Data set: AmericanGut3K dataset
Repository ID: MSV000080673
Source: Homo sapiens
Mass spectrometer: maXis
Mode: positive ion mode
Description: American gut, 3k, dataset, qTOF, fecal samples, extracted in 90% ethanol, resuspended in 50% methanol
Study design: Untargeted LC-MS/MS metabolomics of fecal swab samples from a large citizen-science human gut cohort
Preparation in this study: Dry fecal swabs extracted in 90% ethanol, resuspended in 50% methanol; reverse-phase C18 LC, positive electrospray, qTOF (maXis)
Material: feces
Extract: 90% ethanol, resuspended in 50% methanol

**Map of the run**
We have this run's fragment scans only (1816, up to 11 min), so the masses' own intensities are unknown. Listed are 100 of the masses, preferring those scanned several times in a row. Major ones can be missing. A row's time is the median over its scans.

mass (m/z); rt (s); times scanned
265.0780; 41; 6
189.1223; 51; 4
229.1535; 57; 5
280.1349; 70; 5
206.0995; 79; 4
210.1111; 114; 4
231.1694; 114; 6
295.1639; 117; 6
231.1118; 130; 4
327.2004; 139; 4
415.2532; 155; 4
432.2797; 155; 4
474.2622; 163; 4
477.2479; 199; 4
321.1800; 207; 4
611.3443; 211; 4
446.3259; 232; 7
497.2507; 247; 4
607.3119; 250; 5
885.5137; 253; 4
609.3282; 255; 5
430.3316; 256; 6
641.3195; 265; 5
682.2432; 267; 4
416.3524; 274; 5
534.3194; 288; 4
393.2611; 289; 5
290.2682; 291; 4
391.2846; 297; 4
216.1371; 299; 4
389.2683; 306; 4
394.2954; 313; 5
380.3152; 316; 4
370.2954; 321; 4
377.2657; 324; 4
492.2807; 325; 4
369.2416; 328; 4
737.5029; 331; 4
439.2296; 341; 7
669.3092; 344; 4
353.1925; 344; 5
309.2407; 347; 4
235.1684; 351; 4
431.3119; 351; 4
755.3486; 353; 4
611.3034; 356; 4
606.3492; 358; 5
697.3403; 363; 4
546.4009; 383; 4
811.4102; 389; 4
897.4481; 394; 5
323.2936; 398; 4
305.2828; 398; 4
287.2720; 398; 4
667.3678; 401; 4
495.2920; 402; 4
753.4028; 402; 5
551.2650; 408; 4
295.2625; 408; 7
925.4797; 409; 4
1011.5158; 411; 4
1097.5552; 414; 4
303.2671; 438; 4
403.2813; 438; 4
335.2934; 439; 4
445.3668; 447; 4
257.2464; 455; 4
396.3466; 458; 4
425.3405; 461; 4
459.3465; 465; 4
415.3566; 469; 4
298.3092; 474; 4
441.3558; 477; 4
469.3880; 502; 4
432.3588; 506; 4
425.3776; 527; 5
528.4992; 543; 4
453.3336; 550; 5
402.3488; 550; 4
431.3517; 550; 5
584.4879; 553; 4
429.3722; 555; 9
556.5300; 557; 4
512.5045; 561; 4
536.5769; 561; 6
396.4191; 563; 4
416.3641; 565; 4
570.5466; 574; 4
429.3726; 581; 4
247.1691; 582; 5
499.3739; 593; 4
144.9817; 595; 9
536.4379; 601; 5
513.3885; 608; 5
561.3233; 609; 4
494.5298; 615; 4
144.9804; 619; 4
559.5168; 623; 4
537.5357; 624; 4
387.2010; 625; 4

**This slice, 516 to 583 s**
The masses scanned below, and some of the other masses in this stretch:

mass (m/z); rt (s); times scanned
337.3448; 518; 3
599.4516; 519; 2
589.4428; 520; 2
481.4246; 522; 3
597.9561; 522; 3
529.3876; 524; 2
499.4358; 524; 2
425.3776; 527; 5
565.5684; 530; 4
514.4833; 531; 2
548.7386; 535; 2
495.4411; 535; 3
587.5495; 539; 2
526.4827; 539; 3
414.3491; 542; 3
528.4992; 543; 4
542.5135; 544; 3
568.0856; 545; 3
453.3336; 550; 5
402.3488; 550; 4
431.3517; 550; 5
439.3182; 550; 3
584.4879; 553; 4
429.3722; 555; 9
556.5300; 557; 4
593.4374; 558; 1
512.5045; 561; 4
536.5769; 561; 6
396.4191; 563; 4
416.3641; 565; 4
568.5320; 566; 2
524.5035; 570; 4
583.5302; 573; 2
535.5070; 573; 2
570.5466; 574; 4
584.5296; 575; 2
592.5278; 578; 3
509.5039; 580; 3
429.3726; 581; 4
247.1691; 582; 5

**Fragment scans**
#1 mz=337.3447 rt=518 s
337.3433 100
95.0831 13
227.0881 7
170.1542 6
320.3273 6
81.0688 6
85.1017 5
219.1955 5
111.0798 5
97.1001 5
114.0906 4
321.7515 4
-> Best ion formula, uncertain: C23H45O+. A better scan would help confirm this.

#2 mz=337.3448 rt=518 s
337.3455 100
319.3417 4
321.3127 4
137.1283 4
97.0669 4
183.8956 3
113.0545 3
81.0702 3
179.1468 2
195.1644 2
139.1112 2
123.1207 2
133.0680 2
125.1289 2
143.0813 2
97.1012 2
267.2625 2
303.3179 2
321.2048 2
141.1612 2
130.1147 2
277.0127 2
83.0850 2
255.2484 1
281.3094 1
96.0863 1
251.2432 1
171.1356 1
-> Best ion formula, uncertain: C23H45O+. A better scan would help confirm this.

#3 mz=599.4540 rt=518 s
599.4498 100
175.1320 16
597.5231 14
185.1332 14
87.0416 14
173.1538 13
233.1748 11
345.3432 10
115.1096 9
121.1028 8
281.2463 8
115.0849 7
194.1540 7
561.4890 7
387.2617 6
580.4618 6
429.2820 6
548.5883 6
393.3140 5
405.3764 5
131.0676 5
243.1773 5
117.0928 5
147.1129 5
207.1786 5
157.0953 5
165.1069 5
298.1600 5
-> Best ion formula, uncertain: C34H63O8+. A better scan would help confirm this.

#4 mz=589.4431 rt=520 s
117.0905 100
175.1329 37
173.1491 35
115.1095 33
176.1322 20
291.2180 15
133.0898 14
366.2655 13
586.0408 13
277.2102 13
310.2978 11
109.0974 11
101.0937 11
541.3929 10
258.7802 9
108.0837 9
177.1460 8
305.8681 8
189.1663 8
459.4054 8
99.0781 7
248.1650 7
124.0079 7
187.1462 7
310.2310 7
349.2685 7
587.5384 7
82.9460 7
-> Best ion formula, uncertain: C36H61O6+. A better scan would help confirm this.

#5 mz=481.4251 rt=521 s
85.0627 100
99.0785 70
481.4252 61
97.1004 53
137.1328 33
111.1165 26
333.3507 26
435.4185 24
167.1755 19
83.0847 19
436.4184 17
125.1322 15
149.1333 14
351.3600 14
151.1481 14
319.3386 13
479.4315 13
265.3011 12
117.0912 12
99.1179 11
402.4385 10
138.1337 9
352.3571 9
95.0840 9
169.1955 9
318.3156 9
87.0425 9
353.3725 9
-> Ion formula C30H57O4+; adduct and structure open. Another ion of the same compound would help confirm this.

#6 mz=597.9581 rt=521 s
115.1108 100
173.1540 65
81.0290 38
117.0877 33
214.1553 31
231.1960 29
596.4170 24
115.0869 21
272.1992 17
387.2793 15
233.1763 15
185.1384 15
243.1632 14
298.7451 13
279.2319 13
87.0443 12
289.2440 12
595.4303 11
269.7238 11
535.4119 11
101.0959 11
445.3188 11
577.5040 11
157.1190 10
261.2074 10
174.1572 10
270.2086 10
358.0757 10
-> Fragments with one fitting formula: 173.1540 C10H21O2+, 115.0869 C5H11N2O+, 87.0443 C4H7O2+.

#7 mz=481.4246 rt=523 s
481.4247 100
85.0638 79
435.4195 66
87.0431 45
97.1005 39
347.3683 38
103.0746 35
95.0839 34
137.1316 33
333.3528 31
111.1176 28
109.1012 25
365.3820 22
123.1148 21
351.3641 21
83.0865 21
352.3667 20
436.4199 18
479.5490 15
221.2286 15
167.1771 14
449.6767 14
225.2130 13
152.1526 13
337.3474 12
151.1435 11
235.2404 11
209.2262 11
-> Ion formula C30H57O4+; adduct and structure open. Another ion of the same compound would help confirm this. Estimated probability 0.92.
Assigned peaks: 85.0638: C5H9O+; 87.0431: C4H7O2+; 97.1005: C7H13+; 103.0746: C5H11O2+; 109.1012: C8H13+; 111.1176: C8H15+; 137.1316: C10H17+; 209.2262: C15H29+; 235.2404: C17H31+; 333.3528: C24H45+ loss of C6H12O4; 337.3474: C23H45O+ loss of C7H12O3; 347.3683: C25H47+ loss of C5H10O4; 435.4195: C29H55O2+ loss of CH2O2; 481.4247: C30H57O4+ precursor

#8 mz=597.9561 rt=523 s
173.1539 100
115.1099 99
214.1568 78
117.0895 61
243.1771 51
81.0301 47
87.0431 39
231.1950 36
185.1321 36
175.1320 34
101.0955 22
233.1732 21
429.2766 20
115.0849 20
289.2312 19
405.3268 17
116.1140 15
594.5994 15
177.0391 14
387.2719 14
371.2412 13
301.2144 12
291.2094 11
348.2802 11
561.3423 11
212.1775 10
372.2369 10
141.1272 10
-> Fragments with one fitting formula: 173.1539 C10H21O2+, 87.0431 C4H7O2+.

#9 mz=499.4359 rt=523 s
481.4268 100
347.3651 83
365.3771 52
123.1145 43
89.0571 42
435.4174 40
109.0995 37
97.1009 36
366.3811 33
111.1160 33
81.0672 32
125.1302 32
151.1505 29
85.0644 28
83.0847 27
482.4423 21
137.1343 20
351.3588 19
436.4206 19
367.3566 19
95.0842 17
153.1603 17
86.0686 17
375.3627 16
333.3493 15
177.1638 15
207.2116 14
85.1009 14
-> Best ion formula, uncertain: C30H59O5+. A better scan would help confirm this. Estimated probability 0.74.
Assigned peaks: 83.0847: C6H11+; 85.0644: C5H9O+; 85.1009: C6H13+; 97.1009: C7H13+; 111.1160: C8H15+; 177.1638: C13H21+; 207.2116: C15H27+; 333.3493: C24H45+ loss of C6H14O5; 347.3651: C25H47+ loss of C5H12O5; 365.3771: C25H49O+ loss of C5H10O4; 367.3566: C24H47O2+ loss of C6H12O3; 435.4174: C29H55O2+ loss of CH2O2 + H2O; 481.4268: C30H57O4+ loss of H2O

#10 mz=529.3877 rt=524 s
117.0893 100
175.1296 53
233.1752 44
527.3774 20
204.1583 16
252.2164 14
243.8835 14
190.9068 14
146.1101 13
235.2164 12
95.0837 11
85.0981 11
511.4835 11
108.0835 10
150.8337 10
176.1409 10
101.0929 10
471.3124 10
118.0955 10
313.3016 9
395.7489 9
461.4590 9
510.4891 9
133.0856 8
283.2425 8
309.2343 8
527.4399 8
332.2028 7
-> Best ion formula, uncertain: C33H53O5+. A better scan would help confirm this. Much of the strong signal is not assigned to this ion.

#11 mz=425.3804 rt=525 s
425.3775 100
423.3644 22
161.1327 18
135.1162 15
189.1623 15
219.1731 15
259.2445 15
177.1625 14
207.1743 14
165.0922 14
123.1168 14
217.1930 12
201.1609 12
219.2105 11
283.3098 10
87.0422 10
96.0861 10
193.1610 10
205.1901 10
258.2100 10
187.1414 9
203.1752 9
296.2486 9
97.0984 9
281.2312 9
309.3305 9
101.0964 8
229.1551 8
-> Ion formula C30H49O+; adduct and structure open. A better scan would help confirm this.

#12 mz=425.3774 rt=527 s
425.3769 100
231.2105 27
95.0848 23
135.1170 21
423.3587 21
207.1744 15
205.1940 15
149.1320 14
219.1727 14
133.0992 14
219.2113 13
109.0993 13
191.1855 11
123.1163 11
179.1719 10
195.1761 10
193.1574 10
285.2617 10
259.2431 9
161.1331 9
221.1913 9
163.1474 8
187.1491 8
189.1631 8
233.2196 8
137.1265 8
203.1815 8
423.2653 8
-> Ion formula C30H49O+; adduct and structure open. Estimated probability 0.99.
Candidates for C30H48O [M+H]+, with the chance of each: 13(18)-Oleanen-3-one, CC1(C)CCC2(C)CCC3(C)C(=C2C1)CCC1C2(C)CCC(=O)C(C)(C)C2CCC13C, p=0.15; Lupenone, C=C(C)C1CCC2(C)CCC3(C)C(CCC4C5(C)CCC(=O)C(C)(C)C5CCC43C)C12, p=0.03; other, p=0.82
Assigned peaks: 95.0848: C7H11+; 123.1163: C9H15+; 135.1170: C10H15+; 149.1320: C11H17+; 161.1331: C12H17+; 163.1474: C12H19+; 189.1631: C14H21+; 193.1574: C13H21O+; 205.1940: C15H25+; 207.1744: C14H23O+; 219.1727: C15H23O+; 219.2113: C16H27+; 231.2105: C17H27+ loss of C13H22O; 259.2431: C19H31+ loss of C11H18O; 425.3769: C30H49O+ precursor

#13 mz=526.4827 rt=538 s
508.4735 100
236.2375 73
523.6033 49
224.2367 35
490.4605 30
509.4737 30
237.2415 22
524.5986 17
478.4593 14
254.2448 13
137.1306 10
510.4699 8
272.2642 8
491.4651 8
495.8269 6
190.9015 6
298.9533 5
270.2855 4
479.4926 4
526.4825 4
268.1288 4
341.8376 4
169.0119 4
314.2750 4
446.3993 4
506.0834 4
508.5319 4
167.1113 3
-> Ion formula C32H64NO4+; adduct and structure open. Estimated probability 0.99.
Assigned peaks: 224.2367: C15H30N+; 236.2375: C16H30N+; 478.4593: C31H60NO2+ loss of CH4O2; 490.4605: C32H60NO2+ loss of 2 H2O; 508.4735: C32H62NO3+ loss of H2O; 526.4825: C32H64NO4+ precursor

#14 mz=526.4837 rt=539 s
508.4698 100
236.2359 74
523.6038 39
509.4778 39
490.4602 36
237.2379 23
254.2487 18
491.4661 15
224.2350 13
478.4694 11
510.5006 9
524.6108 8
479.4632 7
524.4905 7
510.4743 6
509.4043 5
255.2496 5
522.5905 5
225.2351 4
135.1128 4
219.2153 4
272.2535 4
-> Ion formula C32H64NO4+; adduct and structure open. Estimated probability 1.00.
Assigned peaks: 236.2359: C16H30N+; 254.2487: C16H32NO+; 490.4602: C32H60NO2+ loss of 2 H2O; 508.4698: C32H62NO3+ loss of H2O

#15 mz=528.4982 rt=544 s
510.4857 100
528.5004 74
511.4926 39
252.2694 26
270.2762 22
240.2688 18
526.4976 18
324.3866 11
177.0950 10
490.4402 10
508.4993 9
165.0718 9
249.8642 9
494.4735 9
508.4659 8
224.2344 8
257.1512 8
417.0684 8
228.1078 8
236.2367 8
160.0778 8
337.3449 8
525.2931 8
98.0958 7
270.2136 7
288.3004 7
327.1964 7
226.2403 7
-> Ion formula C32H66NO4+; adduct and structure open. Estimated probability 0.92.
Assigned peaks: 98.0958: C6H12N+; 236.2367: C16H30N+; 240.2688: C16H34N+; 252.2694: C17H34N+; 337.3449: C23H45O+ loss of C9H21NO3; 510.4857: C32H64NO3+ loss of H2O; 528.5004: C32H66NO4+ precursor

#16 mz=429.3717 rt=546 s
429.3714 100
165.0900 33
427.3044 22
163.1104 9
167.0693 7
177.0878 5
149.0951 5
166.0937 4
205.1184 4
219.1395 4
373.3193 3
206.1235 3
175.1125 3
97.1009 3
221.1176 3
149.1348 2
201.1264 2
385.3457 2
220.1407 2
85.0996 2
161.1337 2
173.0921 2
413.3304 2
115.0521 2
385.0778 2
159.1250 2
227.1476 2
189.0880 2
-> Ion formula C29H49O2+; adduct and structure open. Estimated probability 0.98.
Assigned peaks: 97.1009: C7H13+; 149.0951: C10H13O+; 163.1104: C11H15O+; 165.0900: C10H13O2+; 201.1264: C14H17O+; 385.3457: C27H45O+ loss of C2H4O; 429.3714: C29H49O2+ precursor

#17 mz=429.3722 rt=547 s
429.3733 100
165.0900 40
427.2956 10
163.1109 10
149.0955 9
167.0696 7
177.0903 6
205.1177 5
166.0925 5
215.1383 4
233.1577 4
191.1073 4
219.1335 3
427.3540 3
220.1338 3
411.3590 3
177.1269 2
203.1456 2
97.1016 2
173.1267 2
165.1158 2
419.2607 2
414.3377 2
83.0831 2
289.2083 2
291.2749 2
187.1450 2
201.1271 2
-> Ion formula C29H49O2+; adduct and structure open. Estimated probability 0.99.
Assigned peaks: 97.1016: C7H13+; 149.0955: C10H13O+; 163.1109: C11H15O+; 165.0900: C10H13O2+; 177.0903: C11H13O2+; 177.1269: C12H17O+; 191.1073: C12H15O2+; 201.1271: C14H17O+; 411.3590: C29H47O+ loss of H2O; 429.3733: C29H49O2+ precursor

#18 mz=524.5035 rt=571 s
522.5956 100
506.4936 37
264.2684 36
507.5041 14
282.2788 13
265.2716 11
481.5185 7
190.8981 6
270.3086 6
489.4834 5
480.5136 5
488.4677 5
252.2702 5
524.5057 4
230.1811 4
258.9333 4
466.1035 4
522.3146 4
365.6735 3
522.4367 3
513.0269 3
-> Lipid: Cer 18:1;O2/15:0 (C33H65NO3, [M+H]+).
Assigned peaks: 264.2684: C18H34N+; 282.2788: C18H36NO+; 480.5136: C32H66NO+ loss of CO2; 506.4936: C33H64NO2+ loss of H2O; 524.5057: C33H66NO3+ precursor

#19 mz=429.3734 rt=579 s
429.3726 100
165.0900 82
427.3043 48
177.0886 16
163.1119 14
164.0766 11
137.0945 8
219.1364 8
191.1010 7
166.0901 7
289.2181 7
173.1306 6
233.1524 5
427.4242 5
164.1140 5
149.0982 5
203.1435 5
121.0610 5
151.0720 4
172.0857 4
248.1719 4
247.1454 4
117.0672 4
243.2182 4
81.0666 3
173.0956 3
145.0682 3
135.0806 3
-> Ion formula C29H49O2+; adduct and structure open. Estimated probability 0.97.
Assigned peaks: 163.1119: C11H15O+; 165.0900: C10H13O2+; 173.0956: C12H13O+; 203.1435: C14H19O+; 219.1364: C14H19O2+; 233.1524: C15H21O2+ loss of C14H28; 429.3726: C29H49O2+ precursor

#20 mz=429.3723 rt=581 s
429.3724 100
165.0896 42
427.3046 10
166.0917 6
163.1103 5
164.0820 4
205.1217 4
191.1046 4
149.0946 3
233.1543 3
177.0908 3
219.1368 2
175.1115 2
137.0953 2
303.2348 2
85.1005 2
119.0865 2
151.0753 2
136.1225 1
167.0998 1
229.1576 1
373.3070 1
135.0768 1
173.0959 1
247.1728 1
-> Ion formula C29H49O2+; adduct and structure open. Estimated probability 0.98.
Candidates for C29H48O2 [M+H]+, with the chance of each: Cc1c(C)c2c(c(C)c1O)CCC(C)(C=CCC(C)CCCC(C)CCCC(C)C)O2, p=0.26; other, p=0.74
Assigned peaks: 85.1005: C6H13+; 137.0953: C9H13O+; 165.0896: C10H13O2+; 175.1115: C12H15O+; 177.0908: C11H13O2+; 205.1217: C13H17O2+; 219.1368: C14H19O2+; 233.1543: C15H21O2+ loss of C14H28; 429.3724: C29H49O2+ precursor

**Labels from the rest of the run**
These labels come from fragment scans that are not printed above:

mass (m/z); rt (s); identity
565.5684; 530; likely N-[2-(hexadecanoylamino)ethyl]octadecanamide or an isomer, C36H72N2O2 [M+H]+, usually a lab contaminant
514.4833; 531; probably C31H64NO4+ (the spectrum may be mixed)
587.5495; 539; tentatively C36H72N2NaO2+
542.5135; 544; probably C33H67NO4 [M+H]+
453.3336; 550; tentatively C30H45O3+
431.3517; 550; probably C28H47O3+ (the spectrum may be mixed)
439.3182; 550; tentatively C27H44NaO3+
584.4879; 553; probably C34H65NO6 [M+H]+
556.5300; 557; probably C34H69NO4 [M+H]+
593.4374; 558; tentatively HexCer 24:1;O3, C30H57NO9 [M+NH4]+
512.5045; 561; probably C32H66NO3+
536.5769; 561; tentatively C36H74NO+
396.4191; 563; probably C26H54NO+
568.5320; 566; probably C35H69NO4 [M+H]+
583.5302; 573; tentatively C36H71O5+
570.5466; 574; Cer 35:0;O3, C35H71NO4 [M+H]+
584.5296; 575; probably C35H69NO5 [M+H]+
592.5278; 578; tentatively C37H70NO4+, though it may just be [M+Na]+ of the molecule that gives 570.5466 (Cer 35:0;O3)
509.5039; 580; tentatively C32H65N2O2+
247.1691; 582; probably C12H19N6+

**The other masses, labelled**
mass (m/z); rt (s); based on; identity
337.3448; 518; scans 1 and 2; tentatively C23H45O+
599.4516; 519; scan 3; tentatively C34H63O8+
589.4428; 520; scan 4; tentatively C36H61O6+
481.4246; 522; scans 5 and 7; probably C30H57O4+
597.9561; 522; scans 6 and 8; unlabelled
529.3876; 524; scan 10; tentatively C33H53O5+ (the spectrum may be mixed)
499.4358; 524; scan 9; tentatively C30H59O5+
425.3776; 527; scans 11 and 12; probably C30H49O+
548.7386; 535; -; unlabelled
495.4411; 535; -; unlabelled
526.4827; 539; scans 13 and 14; C32H64NO4+
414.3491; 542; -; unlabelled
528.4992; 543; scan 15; C32H66NO4+
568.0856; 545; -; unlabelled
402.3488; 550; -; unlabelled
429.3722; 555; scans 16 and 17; C29H49O2+
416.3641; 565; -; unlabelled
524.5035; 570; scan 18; Cer 18:1;O2/15:0, C33H65NO3 [M+H]+
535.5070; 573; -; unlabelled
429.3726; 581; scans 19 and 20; C29H49O2+